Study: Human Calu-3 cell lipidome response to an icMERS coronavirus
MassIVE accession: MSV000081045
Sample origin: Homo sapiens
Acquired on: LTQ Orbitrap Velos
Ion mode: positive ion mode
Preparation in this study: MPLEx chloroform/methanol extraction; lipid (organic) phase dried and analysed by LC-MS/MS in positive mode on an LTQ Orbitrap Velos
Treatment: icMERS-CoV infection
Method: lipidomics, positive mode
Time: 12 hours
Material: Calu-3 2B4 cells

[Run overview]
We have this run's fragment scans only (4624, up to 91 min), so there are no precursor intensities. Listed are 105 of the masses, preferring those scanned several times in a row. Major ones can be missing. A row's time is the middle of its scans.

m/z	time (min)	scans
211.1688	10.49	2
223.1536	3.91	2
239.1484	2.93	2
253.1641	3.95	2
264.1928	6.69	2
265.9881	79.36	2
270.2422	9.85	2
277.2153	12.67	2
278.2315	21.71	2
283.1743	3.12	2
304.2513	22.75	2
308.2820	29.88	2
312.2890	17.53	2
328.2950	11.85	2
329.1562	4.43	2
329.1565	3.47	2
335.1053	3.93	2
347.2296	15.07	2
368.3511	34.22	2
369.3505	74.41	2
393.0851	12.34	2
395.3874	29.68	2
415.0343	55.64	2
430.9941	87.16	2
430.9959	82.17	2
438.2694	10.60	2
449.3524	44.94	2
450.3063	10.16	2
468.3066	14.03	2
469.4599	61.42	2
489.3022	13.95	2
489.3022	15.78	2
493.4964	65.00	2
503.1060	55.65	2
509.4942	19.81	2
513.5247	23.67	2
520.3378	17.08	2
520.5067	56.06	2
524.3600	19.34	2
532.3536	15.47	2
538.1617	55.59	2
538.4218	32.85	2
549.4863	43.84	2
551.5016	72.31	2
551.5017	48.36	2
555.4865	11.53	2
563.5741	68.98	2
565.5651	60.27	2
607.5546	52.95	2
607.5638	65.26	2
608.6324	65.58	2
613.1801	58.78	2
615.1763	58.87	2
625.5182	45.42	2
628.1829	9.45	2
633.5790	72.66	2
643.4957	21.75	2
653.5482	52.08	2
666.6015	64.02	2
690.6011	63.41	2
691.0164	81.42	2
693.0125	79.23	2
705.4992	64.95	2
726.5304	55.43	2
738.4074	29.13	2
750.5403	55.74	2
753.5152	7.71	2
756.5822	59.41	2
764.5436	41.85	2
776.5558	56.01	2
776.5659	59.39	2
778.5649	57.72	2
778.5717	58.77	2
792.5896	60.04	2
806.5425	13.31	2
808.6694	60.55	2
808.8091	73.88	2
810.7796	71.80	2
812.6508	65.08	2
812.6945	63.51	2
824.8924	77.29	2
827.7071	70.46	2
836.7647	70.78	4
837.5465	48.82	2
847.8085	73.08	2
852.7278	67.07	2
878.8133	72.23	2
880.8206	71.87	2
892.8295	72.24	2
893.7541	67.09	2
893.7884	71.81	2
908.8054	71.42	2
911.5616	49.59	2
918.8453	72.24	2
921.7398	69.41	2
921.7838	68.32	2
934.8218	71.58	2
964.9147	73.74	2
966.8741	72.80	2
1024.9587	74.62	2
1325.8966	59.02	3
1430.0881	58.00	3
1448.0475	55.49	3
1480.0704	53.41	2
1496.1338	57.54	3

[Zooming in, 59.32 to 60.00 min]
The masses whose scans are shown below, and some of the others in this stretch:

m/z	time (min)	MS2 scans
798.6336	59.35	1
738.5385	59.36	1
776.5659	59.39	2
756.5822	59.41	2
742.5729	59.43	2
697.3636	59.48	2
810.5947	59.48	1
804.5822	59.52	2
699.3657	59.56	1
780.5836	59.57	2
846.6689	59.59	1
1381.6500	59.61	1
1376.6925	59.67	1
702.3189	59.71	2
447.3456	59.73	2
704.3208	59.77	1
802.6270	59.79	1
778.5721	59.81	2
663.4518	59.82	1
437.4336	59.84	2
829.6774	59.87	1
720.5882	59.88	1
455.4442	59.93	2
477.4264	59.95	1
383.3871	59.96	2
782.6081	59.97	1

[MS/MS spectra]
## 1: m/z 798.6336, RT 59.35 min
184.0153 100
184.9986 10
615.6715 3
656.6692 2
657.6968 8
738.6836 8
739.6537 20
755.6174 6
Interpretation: Ion formula probably C46H89NO7P+. This scan alone may not settle the call. Estimated probability 0.70.
Annotated peaks: 184.0153 C7H7NO3P+

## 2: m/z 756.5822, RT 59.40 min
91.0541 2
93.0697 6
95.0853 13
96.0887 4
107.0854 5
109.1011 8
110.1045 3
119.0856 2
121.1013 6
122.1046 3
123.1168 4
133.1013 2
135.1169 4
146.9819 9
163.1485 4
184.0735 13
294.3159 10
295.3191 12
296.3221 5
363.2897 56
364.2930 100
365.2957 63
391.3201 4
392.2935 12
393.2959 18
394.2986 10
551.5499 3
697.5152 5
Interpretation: Small ions: 121.1013 C9H13+, 109.1011 C8H13+, 95.0853 C7H11+, 93.0697 C7H9+. Formula: undetermined. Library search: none.

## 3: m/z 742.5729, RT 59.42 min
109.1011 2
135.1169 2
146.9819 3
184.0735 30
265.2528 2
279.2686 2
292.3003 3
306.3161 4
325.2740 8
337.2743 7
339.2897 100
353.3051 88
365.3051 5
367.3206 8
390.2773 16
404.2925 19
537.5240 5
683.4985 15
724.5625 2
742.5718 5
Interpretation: Ion formula probably C42H81NO7P+.
Annotated peaks: 742.5718 precursor; 683.4985 C39H72O7P+ loss of C3H9N; 537.5240 C35H69O3+; 404.2925 C21H43NO4P+; 390.2773 C20H41NO4P+; 367.3206 C23H43O3+; 365.3051 C23H41O3+; 353.3051 C22H41O3+; 339.2897 C21H39O3+; 337.2743 C21H37O3+; 325.2740 C20H37O3+; 184.0735 C5H15NO4P+

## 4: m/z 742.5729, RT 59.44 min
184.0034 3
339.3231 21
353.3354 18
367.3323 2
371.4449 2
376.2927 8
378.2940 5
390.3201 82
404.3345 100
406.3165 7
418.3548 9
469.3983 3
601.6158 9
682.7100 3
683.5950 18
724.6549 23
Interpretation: Composition C42H81NO7P+; not identified further. This scan alone may not settle the call.

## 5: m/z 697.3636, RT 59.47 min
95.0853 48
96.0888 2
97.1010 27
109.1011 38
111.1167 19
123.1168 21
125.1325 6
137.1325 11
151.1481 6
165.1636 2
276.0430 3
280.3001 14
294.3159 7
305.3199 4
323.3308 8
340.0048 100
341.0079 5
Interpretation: Small ions: 151.1481 C11H19+, 137.1325 C10H17+, 125.1325 C9H17+, 123.1168 C9H15+, 111.1167 C8H15+, 109.1011 C8H13+, 97.1010 C7H13+, 95.0853 C7H11+. Formula: undetermined. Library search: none.

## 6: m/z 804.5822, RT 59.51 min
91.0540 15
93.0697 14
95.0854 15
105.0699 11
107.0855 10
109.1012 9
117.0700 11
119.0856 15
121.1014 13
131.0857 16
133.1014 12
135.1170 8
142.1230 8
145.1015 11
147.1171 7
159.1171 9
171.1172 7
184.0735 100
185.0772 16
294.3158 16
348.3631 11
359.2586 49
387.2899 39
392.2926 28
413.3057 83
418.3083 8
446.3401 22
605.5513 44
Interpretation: Small ions: 171.1172 C13H15+, 159.1171 C12H15+, 147.1171 C11H15+, 145.1015 C11H13+, 142.1230 C8H16NO+, 135.1170 C10H15+, 133.1014 C10H13+, 131.0857 C10H11+, 121.1014 C9H13+, 119.0856 C9H11+, 117.0700 C9H9+, 109.1012 C8H13+, 107.0855 C8H11+, 105.0699 C8H9+, 95.0854 C7H11+, 93.0697 C7H9+, 91.0540 C7H7+. Formula: undetermined. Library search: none.

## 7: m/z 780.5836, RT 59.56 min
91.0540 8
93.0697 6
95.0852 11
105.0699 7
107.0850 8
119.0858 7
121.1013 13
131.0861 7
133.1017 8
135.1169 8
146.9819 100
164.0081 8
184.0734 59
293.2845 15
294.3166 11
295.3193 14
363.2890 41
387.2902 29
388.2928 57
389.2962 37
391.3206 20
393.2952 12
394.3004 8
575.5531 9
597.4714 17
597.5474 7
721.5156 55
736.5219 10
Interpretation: Ion formula probably C45H83NO7P+. Estimated probability 0.88. Likely class: Glycerophospholipids. This scan alone may not settle the call.
Annotated peaks: 721.5156 C42H74O7P+ loss of C3H9N; 391.3206 C25H43O3+; 387.2902 C25H39O3+; 363.2890 C23H39O3+; 294.3166 C20H40N+; 293.2845 C20H37O+; 184.0734 C5H15NO4P+; 135.1169 C10H15+; 133.1017 C10H13+; 131.0861 C10H11+; 121.1013 C9H13+; 119.0858 C9H11+; 107.0850 C8H11+; 105.0699 C8H9+; 95.0852 C7H11+; 93.0697 C7H9+; 91.0540 C7H7+

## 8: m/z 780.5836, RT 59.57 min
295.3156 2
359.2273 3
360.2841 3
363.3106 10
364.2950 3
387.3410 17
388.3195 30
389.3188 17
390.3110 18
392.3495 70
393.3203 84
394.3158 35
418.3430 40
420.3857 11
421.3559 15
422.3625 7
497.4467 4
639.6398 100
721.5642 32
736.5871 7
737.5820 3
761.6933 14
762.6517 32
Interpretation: Ion formula probably C45H83NO7P+. This scan alone may not settle the call.

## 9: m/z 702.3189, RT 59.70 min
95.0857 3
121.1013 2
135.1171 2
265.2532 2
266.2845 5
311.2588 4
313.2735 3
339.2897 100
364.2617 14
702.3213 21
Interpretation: Tentative formulas, best first: C31H54NNaO13P+ 0.68. If right, neutral C31H54NO13P, [M+Na]+. Under C31H54NNaO13P+: assigned ions: 339.2897 C21H39O3+, 311.2588 C19H35O3+, 266.2845 C18H36N+. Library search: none.

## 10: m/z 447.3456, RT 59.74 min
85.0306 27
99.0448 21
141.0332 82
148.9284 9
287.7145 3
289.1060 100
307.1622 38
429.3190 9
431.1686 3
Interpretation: Ion formula probably C28H47O4+. This scan alone may not settle the call. Much of the strong signal is not assigned to this ion.

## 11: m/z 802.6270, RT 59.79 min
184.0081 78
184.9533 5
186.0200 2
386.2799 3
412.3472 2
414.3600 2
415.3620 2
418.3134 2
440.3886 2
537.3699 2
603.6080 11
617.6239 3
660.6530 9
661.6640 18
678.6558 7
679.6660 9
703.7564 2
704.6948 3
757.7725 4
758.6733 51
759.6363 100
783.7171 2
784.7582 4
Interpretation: Ion formula probably C45H89NO8P+. This scan alone may not settle the call. Much of the strong signal is not assigned to this ion.

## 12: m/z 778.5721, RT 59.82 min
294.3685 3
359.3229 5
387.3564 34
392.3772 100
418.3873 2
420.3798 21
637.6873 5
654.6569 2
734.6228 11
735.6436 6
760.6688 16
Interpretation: Composition C45H81NO7P+; not identified further. This scan alone may not settle the call. Much of the strong signal is not assigned to this ion.

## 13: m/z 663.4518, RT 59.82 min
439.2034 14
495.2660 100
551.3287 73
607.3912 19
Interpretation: [M+H]+ of C42H63O4P; probably Tris(2,4-di-tert-butylphenyl)phosphate, CC(C)(C)c1ccc(OP(=O)(Oc2ccc(C(C)(C)C)cc2C(C)(C)C)Oc2ccc(C(C)(C)C)cc2C(C)(C)C)c(C(C)(C)C)c1 or a near isomer. Estimated probability 0.75. Likely class: Organic phosphoric acids and derivatives.
Annotated peaks: 607.3912 C38H56O4P+ loss of C4H8; 551.3287 C34H48O4P+; 495.2660 C30H40O4P+; 439.2034 C26H32O4P+
Possible structures for C42H63O4P [M+H]+ (probability): Tris(2,4-di-tert-butylphenyl)phosphate, CC(C)(C)c1ccc(OP(=O)(Oc2ccc(C(C)(C)C)cc2C(C)(C)C)Oc2ccc(C(C)(C)C)cc2C(C)(C)C)c(C(C)(C)C)c1 0.40; tris(3,5-ditert-butylphenyl) phosphate, CC(C)(C)c1cc(OP(=O)(Oc2cc(C(C)(C)C)cc(C(C)(C)C)c2)Oc2cc(C(C)(C)C)cc(C(C)(C)C)c2)cc(C(C)(C)C)c1 0.04; none of these 0.56

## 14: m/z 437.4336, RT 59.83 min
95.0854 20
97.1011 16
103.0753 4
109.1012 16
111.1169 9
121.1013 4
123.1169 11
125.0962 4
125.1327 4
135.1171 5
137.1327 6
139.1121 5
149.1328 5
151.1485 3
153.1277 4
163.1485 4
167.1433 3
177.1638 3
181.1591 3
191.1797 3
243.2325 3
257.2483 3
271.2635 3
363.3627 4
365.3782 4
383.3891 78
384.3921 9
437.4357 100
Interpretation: Ion formula probably C29H57O2+. This ion alone may not settle the call. Estimated probability 0.51.
Annotated peaks: 437.4357 precursor; 383.3891 C25H51O2+ loss of C4H6; 365.3782 C25H49O+ loss of C4H8O; 363.3627 C25H47O+ loss of C4H10O; 181.1591 C12H21O+; 167.1433 C11H19O+; 163.1485 C12H19+; 153.1277 C10H17O+; 149.1328 C11H17+; 139.1121 C9H15O+; 137.1327 C10H17+; 135.1171 C10H15+; 125.1327 C9H17+; 125.0962 C8H13O+; 123.1169 C9H15+; 121.1013 C9H13+; 111.1169 C8H15+; 109.1012 C8H13+; 103.0753 C5H11O2+; 97.1011 C7H13+; 95.0854 C7H11+

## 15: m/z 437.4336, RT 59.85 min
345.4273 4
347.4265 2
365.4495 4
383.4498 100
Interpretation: Ion formula probably C29H57O2+. This ion alone may not settle the call. Much of the strong signal is not assigned to this ion.

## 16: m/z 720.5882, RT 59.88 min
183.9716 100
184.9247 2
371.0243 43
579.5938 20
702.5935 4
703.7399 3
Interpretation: Ion formula probably C40H83NO7P+. This scan alone may not settle the call. Much of the strong signal is not assigned to this ion.

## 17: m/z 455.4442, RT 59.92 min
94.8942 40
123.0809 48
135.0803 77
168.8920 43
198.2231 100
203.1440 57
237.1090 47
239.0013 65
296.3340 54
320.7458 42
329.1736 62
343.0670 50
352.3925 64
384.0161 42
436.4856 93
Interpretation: Ion formula probably C29H59O3+. This scan alone may not settle the call.

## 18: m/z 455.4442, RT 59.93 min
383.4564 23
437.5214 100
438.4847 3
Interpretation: Ion formula probably C29H59O3+. This scan alone may not settle the call. Much of the strong signal is not assigned to this ion.

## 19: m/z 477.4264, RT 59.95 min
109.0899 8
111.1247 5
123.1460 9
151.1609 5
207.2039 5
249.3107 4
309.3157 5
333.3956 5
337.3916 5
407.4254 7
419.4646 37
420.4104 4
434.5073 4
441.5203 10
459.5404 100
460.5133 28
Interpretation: Ion formula probably C29H58NaO3+. This ion alone may not settle the call.

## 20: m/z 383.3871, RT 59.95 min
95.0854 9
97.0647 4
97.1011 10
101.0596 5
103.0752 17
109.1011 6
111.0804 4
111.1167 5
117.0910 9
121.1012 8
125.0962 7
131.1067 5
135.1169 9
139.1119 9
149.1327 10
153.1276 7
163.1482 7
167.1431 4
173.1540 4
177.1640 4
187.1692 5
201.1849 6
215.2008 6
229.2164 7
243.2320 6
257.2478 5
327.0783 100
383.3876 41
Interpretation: Ion C25H51O2+, likely [M+H]+ of C25H50O2; structure open.

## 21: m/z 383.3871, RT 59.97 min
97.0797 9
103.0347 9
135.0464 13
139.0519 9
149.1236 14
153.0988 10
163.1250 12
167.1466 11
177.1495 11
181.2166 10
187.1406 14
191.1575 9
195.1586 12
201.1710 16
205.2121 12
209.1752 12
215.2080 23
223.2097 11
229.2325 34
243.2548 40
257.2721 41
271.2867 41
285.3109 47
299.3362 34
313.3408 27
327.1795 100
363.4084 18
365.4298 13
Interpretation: Ion formula probably C25H51O2+. This scan alone may not settle the call. Much of the strong signal is not assigned to this ion.

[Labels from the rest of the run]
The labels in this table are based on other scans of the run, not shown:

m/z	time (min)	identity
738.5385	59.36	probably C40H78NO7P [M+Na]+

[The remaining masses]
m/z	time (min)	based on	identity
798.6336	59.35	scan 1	tentatively C46H89NO7P+
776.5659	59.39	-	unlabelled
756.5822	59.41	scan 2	unlabelled
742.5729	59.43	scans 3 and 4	tentatively C42H81NO7P+
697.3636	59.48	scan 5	unlabelled
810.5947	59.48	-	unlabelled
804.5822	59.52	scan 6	unlabelled
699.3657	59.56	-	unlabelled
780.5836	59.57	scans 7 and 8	tentatively C45H83NO7P+
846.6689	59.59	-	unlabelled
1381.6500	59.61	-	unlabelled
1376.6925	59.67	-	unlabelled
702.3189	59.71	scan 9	unlabelled
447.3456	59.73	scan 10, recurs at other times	tentatively C28H47O4+ (the spectrum may be mixed) (perhaps background, or a peak's tail)
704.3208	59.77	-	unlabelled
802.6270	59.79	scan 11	tentatively C45H89NO8P+ (the spectrum may be mixed)
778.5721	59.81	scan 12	probably C45H81NO7P+ (the spectrum may be mixed)
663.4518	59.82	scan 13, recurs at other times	likely Tris(2,4-di-tert-butylphenyl)phosphate or an isomer, C42H63O4P [M+H]+, usually a lab contaminant (perhaps background, or a peak's tail)
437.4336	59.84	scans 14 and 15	tentatively C29H57O2+
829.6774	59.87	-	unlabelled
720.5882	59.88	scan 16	tentatively C40H83NO7P+ (the spectrum may be mixed)
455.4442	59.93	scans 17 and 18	tentatively C29H59O3+
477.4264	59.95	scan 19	tentatively C29H58NaO3+
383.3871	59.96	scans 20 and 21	probably C25H50O2 [M+H]+
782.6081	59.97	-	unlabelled